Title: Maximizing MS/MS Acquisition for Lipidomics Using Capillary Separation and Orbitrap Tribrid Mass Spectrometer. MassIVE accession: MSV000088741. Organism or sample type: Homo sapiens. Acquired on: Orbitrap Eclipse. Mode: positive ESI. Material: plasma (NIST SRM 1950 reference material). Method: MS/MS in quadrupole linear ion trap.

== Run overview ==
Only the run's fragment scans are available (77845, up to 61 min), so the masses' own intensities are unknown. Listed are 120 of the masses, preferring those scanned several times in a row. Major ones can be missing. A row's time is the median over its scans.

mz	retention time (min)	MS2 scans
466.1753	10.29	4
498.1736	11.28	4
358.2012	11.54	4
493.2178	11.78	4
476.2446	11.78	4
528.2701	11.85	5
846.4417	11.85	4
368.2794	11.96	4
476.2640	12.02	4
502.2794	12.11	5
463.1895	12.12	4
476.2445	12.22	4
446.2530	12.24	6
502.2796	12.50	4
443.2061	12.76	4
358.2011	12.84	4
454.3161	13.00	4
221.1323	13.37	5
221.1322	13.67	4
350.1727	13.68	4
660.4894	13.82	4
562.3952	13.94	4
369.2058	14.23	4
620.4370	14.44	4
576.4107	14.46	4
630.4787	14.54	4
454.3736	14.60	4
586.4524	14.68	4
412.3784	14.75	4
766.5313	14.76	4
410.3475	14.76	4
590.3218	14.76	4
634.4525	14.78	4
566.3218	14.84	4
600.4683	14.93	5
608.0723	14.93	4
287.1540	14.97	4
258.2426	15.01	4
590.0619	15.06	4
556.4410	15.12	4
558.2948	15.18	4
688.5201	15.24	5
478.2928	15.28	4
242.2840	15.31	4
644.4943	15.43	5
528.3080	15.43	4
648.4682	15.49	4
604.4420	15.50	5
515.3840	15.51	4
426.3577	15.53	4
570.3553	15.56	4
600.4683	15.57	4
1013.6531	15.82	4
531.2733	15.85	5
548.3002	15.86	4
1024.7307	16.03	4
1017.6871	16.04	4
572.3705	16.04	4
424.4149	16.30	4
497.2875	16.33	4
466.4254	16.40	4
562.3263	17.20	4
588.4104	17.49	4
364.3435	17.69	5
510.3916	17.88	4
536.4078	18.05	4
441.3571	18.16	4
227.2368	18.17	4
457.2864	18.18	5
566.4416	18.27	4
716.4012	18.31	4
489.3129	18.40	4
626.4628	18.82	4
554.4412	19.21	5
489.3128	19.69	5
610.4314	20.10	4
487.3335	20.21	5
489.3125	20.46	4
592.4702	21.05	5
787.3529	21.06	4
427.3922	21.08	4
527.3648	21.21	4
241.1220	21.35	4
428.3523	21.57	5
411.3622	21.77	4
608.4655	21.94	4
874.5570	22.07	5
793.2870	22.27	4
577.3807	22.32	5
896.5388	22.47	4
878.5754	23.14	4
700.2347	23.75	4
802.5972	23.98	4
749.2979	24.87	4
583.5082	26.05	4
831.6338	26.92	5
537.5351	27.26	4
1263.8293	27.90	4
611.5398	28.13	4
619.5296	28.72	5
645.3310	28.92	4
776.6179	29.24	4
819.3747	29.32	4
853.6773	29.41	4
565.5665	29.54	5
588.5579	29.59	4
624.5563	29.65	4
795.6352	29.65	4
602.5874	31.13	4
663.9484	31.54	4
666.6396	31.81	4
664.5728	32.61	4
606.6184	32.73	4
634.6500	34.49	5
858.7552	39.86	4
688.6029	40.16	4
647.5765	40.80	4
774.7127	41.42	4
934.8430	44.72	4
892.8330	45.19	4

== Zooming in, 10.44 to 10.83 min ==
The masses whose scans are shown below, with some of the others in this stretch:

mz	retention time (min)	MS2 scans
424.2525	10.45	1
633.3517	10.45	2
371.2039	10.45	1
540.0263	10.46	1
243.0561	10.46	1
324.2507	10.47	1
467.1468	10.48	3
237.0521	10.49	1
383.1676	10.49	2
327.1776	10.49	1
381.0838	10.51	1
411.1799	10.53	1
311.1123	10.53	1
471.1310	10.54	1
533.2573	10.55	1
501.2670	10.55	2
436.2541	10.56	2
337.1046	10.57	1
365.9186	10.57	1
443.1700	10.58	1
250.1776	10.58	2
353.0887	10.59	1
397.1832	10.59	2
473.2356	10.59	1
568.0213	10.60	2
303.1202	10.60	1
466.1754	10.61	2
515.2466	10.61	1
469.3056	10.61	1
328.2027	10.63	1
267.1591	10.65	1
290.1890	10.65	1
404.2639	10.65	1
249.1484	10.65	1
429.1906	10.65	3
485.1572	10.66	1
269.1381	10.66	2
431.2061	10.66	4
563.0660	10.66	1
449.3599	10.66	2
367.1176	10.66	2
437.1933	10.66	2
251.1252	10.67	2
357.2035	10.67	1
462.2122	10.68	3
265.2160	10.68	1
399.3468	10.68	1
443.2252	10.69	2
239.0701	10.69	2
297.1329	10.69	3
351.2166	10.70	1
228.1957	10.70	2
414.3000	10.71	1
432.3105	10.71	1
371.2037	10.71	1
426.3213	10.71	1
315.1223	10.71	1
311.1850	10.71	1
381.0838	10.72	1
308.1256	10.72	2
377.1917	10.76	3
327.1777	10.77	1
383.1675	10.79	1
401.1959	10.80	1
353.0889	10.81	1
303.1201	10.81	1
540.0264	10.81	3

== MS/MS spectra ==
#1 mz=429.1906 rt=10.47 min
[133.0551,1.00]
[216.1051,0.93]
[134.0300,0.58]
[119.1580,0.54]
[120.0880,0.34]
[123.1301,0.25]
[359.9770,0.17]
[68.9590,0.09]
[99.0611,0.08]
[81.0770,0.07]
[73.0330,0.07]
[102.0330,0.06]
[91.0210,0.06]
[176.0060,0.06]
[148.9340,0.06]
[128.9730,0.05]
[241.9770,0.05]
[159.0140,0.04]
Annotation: Tentative composition C24H29O7+. This ion alone may not settle the call. Some main peaks are unassigned, so the spectrum may be mixed.

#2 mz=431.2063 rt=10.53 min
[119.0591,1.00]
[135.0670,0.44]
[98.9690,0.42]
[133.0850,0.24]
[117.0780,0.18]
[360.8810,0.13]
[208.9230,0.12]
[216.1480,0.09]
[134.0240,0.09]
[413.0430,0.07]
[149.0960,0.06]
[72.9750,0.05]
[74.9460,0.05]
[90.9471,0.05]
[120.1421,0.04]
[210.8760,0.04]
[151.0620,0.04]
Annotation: The ion is C24H31O7+. This scan alone may not settle the call. Some main peaks are unassigned, so the spectrum may be mixed.

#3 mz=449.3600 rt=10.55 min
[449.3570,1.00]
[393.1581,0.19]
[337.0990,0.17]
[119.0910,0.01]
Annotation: The ion is C26H50NaO4+. This ion alone may not settle the call.

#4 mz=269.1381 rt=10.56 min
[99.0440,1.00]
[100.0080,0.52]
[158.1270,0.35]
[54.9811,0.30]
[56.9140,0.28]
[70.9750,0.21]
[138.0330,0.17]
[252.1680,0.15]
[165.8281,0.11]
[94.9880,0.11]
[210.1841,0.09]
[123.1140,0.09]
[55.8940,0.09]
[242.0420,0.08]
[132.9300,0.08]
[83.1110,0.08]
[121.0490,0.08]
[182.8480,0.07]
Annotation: Tentative composition C14H21O5+. Some main peaks are unassigned, so the spectrum may be mixed.

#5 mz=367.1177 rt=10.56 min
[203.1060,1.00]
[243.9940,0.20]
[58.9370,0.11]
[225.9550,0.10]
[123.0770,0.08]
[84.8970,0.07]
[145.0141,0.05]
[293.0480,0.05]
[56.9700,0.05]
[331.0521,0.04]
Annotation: Tentative composition C21H19O6+.
Fragment ions:
  m/z 203.1060 C13H15O2+

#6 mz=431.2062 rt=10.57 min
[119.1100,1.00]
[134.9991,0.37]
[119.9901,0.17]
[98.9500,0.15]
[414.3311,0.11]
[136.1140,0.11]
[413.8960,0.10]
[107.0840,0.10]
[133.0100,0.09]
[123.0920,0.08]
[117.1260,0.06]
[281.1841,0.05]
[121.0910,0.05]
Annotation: The ion is C24H31O7+. This scan alone may not settle the call. Some main peaks are unassigned, so the spectrum may be mixed.

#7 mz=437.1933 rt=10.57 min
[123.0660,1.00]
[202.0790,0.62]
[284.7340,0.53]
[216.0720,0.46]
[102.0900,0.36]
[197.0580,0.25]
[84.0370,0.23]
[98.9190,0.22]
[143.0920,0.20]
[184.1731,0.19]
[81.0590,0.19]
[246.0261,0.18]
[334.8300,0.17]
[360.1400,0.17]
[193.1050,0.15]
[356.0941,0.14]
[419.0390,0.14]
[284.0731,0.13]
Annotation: Unknown.

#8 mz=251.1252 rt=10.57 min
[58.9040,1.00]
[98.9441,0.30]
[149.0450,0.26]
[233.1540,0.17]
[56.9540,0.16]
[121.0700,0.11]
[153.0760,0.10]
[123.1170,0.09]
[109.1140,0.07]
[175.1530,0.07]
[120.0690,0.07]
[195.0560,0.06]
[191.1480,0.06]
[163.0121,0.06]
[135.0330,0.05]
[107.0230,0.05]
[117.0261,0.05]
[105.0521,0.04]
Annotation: Tentative composition C12H20NaO4+. This ion alone may not settle the call. Some main peaks are unassigned, so the spectrum may be mixed.

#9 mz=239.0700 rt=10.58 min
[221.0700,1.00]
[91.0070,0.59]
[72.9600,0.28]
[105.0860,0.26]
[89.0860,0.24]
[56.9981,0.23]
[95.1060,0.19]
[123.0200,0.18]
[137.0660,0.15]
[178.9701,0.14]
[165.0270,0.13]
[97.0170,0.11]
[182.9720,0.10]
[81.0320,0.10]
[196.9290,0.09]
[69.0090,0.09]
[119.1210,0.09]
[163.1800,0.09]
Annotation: Unknown.

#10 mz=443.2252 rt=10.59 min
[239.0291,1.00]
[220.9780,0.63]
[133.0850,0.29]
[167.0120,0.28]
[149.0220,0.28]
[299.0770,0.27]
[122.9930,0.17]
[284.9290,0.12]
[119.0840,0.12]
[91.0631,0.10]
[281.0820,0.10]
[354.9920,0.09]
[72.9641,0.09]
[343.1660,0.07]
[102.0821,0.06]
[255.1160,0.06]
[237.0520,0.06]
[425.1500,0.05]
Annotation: Reads as siloxane background ion. This scan alone may not settle the call.

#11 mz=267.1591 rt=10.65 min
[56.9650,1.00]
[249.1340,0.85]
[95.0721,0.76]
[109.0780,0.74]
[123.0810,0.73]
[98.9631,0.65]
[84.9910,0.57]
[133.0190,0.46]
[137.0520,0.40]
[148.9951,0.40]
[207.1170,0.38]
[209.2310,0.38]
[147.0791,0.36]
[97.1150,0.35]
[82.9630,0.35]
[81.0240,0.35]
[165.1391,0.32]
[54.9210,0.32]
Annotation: Tentative composition C15H23O4+. Some main peaks are unassigned, so the spectrum may be mixed.

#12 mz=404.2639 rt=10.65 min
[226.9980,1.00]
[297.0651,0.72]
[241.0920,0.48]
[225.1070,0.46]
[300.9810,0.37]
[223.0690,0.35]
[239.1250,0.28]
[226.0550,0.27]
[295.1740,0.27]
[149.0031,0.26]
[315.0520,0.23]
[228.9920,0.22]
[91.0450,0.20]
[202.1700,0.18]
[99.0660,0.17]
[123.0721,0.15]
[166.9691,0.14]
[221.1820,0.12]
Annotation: Not annotated.

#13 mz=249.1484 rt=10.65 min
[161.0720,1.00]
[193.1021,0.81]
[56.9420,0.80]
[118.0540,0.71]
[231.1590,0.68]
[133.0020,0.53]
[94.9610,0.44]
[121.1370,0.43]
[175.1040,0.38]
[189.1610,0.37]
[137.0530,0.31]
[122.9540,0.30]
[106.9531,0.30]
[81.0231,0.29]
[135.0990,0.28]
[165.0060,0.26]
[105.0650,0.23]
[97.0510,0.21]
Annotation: Unassigned.

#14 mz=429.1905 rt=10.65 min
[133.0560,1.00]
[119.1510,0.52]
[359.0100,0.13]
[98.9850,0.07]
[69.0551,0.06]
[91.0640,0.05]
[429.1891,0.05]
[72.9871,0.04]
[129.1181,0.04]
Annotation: Tentative composition C24H29O7+. This ion alone may not settle the call. Some main peaks are unassigned, so the spectrum may be mixed.

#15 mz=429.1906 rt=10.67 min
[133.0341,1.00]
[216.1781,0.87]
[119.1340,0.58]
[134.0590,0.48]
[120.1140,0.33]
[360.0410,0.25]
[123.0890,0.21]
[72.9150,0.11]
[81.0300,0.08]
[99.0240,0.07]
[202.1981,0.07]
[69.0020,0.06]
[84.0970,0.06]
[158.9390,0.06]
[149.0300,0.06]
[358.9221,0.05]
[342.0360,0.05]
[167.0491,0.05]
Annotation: Tentative composition C24H29O7+. This ion alone may not settle the call. Some main peaks are unassigned, so the spectrum may be mixed.

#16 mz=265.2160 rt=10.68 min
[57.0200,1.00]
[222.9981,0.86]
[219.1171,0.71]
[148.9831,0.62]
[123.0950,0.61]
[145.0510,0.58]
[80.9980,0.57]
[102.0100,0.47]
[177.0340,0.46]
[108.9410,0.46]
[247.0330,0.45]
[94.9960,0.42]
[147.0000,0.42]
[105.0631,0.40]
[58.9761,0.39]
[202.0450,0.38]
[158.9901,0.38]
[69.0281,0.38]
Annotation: Not annotated.

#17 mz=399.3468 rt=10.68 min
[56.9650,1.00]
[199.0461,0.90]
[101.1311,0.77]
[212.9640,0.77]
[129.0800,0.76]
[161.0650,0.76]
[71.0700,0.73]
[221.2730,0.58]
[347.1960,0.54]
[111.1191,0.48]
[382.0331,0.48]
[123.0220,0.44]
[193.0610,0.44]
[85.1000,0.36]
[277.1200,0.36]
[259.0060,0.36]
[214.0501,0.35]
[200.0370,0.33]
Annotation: Tentative composition C24H47O4+. Some main peaks are unassigned, so the spectrum may be mixed.

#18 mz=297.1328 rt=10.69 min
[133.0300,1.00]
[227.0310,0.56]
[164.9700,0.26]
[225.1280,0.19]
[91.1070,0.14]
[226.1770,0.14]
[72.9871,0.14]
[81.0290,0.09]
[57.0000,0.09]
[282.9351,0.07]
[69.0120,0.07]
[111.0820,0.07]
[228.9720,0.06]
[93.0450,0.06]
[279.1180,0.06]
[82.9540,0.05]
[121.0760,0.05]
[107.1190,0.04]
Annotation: Not annotated.

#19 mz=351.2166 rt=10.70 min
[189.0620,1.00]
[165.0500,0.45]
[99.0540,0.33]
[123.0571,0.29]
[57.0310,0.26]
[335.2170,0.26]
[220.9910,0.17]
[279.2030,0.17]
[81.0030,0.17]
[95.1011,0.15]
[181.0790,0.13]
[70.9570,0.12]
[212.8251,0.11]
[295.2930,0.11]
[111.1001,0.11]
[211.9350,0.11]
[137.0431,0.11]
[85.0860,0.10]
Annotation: Tentative composition C20H31O5+. Some main peaks are unassigned, so the spectrum may be mixed.

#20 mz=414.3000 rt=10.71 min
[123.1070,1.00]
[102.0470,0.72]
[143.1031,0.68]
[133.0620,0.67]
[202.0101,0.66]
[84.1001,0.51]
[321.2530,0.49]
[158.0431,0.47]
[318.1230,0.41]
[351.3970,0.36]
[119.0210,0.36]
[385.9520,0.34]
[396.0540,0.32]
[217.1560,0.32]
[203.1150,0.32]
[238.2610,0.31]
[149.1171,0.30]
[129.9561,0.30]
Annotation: Tentative composition C26H40NO3+. This ion alone may not settle the call. Some main peaks are unassigned, so the spectrum may be mixed.

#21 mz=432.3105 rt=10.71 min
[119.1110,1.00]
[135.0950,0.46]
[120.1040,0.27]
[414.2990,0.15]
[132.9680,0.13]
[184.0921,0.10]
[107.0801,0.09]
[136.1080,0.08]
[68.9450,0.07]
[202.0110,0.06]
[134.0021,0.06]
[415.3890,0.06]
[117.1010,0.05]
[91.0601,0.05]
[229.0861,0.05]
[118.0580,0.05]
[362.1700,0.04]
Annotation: Tentative composition C26H42NO4+. Some main peaks are unassigned, so the spectrum may be mixed.

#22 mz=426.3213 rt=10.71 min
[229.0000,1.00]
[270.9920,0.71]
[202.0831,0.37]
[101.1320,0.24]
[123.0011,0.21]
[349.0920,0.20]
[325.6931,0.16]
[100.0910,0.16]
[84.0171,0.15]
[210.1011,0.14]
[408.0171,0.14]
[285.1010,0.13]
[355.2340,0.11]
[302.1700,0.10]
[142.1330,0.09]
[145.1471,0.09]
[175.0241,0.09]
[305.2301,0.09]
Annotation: Tentative composition C24H44NO5+.

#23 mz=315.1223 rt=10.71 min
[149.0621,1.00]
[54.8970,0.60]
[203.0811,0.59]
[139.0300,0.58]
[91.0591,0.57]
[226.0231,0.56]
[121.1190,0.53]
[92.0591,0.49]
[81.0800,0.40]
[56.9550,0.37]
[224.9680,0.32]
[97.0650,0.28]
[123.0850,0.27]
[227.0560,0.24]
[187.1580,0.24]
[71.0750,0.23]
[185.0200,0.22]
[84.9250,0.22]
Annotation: Unassigned.

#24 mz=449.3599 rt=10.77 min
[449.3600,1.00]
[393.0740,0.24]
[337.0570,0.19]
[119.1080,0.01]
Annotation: The ion is C26H50NaO4+. This ion alone may not settle the call.

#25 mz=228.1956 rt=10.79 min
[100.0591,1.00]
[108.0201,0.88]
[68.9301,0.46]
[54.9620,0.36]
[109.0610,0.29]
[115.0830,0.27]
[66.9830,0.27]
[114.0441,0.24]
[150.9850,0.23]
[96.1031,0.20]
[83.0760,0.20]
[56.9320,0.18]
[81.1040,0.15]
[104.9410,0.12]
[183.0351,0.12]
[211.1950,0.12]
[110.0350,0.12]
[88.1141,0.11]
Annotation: Tentative composition C13H26NO2+. Some main peaks are unassigned, so the spectrum may be mixed.

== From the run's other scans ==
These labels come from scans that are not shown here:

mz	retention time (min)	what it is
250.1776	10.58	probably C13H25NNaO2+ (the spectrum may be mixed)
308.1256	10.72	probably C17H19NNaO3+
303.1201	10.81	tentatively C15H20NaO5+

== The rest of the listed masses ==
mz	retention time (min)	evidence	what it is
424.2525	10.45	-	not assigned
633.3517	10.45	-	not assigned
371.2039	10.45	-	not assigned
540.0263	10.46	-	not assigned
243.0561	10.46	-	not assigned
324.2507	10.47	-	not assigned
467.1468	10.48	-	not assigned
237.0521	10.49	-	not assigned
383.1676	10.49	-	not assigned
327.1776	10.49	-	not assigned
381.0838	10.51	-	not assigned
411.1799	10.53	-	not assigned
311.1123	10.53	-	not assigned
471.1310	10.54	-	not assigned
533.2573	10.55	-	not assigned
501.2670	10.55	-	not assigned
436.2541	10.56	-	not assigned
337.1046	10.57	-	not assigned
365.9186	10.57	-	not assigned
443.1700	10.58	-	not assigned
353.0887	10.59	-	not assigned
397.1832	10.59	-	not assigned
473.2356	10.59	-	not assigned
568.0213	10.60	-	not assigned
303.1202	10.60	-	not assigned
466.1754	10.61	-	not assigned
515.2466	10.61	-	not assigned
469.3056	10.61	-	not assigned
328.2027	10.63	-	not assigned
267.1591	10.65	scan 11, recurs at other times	tentatively C15H23O4+ (the spectrum may be mixed) (perhaps background, or a peak's tail)
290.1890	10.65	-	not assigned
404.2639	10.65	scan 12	not assigned
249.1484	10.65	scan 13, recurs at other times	not assigned (perhaps background, or a peak's tail)
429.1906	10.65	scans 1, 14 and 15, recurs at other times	tentatively C24H29O7+ (the spectrum may be mixed) (perhaps background, or a peak's tail)
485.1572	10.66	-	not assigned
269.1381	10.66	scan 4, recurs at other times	tentatively C14H21O5+ (the spectrum may be mixed) (perhaps background, or a peak's tail)
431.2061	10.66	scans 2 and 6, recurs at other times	probably C24H31O7+ (the spectrum may be mixed) (perhaps background, or a peak's tail)
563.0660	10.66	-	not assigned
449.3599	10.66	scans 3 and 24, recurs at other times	probably C26H50NaO4+ (perhaps background, or a peak's tail)
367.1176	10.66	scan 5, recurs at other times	tentatively C21H19O6+ (perhaps background, or a peak's tail)
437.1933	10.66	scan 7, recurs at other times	not assigned (perhaps background, or a peak's tail)
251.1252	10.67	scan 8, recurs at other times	tentatively C12H20NaO4+ (the spectrum may be mixed) (perhaps background, or a peak's tail)
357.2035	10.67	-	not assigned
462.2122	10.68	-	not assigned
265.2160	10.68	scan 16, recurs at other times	not assigned (perhaps background, or a peak's tail)
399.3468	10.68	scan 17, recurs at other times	tentatively C24H47O4+ (the spectrum may be mixed) (perhaps background, or a peak's tail)
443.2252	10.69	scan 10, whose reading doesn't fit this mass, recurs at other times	not assigned (perhaps background, or a peak's tail)
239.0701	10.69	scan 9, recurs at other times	not assigned (perhaps background, or a peak's tail)
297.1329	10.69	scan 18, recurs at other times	not assigned (perhaps background, or a peak's tail)
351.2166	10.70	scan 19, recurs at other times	tentatively C20H31O5+ (the spectrum may be mixed) (perhaps background, or a peak's tail)
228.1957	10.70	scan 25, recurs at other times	tentatively C13H26NO2+ (the spectrum may be mixed) (perhaps background, or a peak's tail)
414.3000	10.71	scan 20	tentatively C26H40NO3+ (the spectrum may be mixed)
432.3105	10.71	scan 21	tentatively C26H42NO4+ (the spectrum may be mixed)
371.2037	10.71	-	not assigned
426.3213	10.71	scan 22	tentatively C24H44NO5+
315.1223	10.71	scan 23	not assigned
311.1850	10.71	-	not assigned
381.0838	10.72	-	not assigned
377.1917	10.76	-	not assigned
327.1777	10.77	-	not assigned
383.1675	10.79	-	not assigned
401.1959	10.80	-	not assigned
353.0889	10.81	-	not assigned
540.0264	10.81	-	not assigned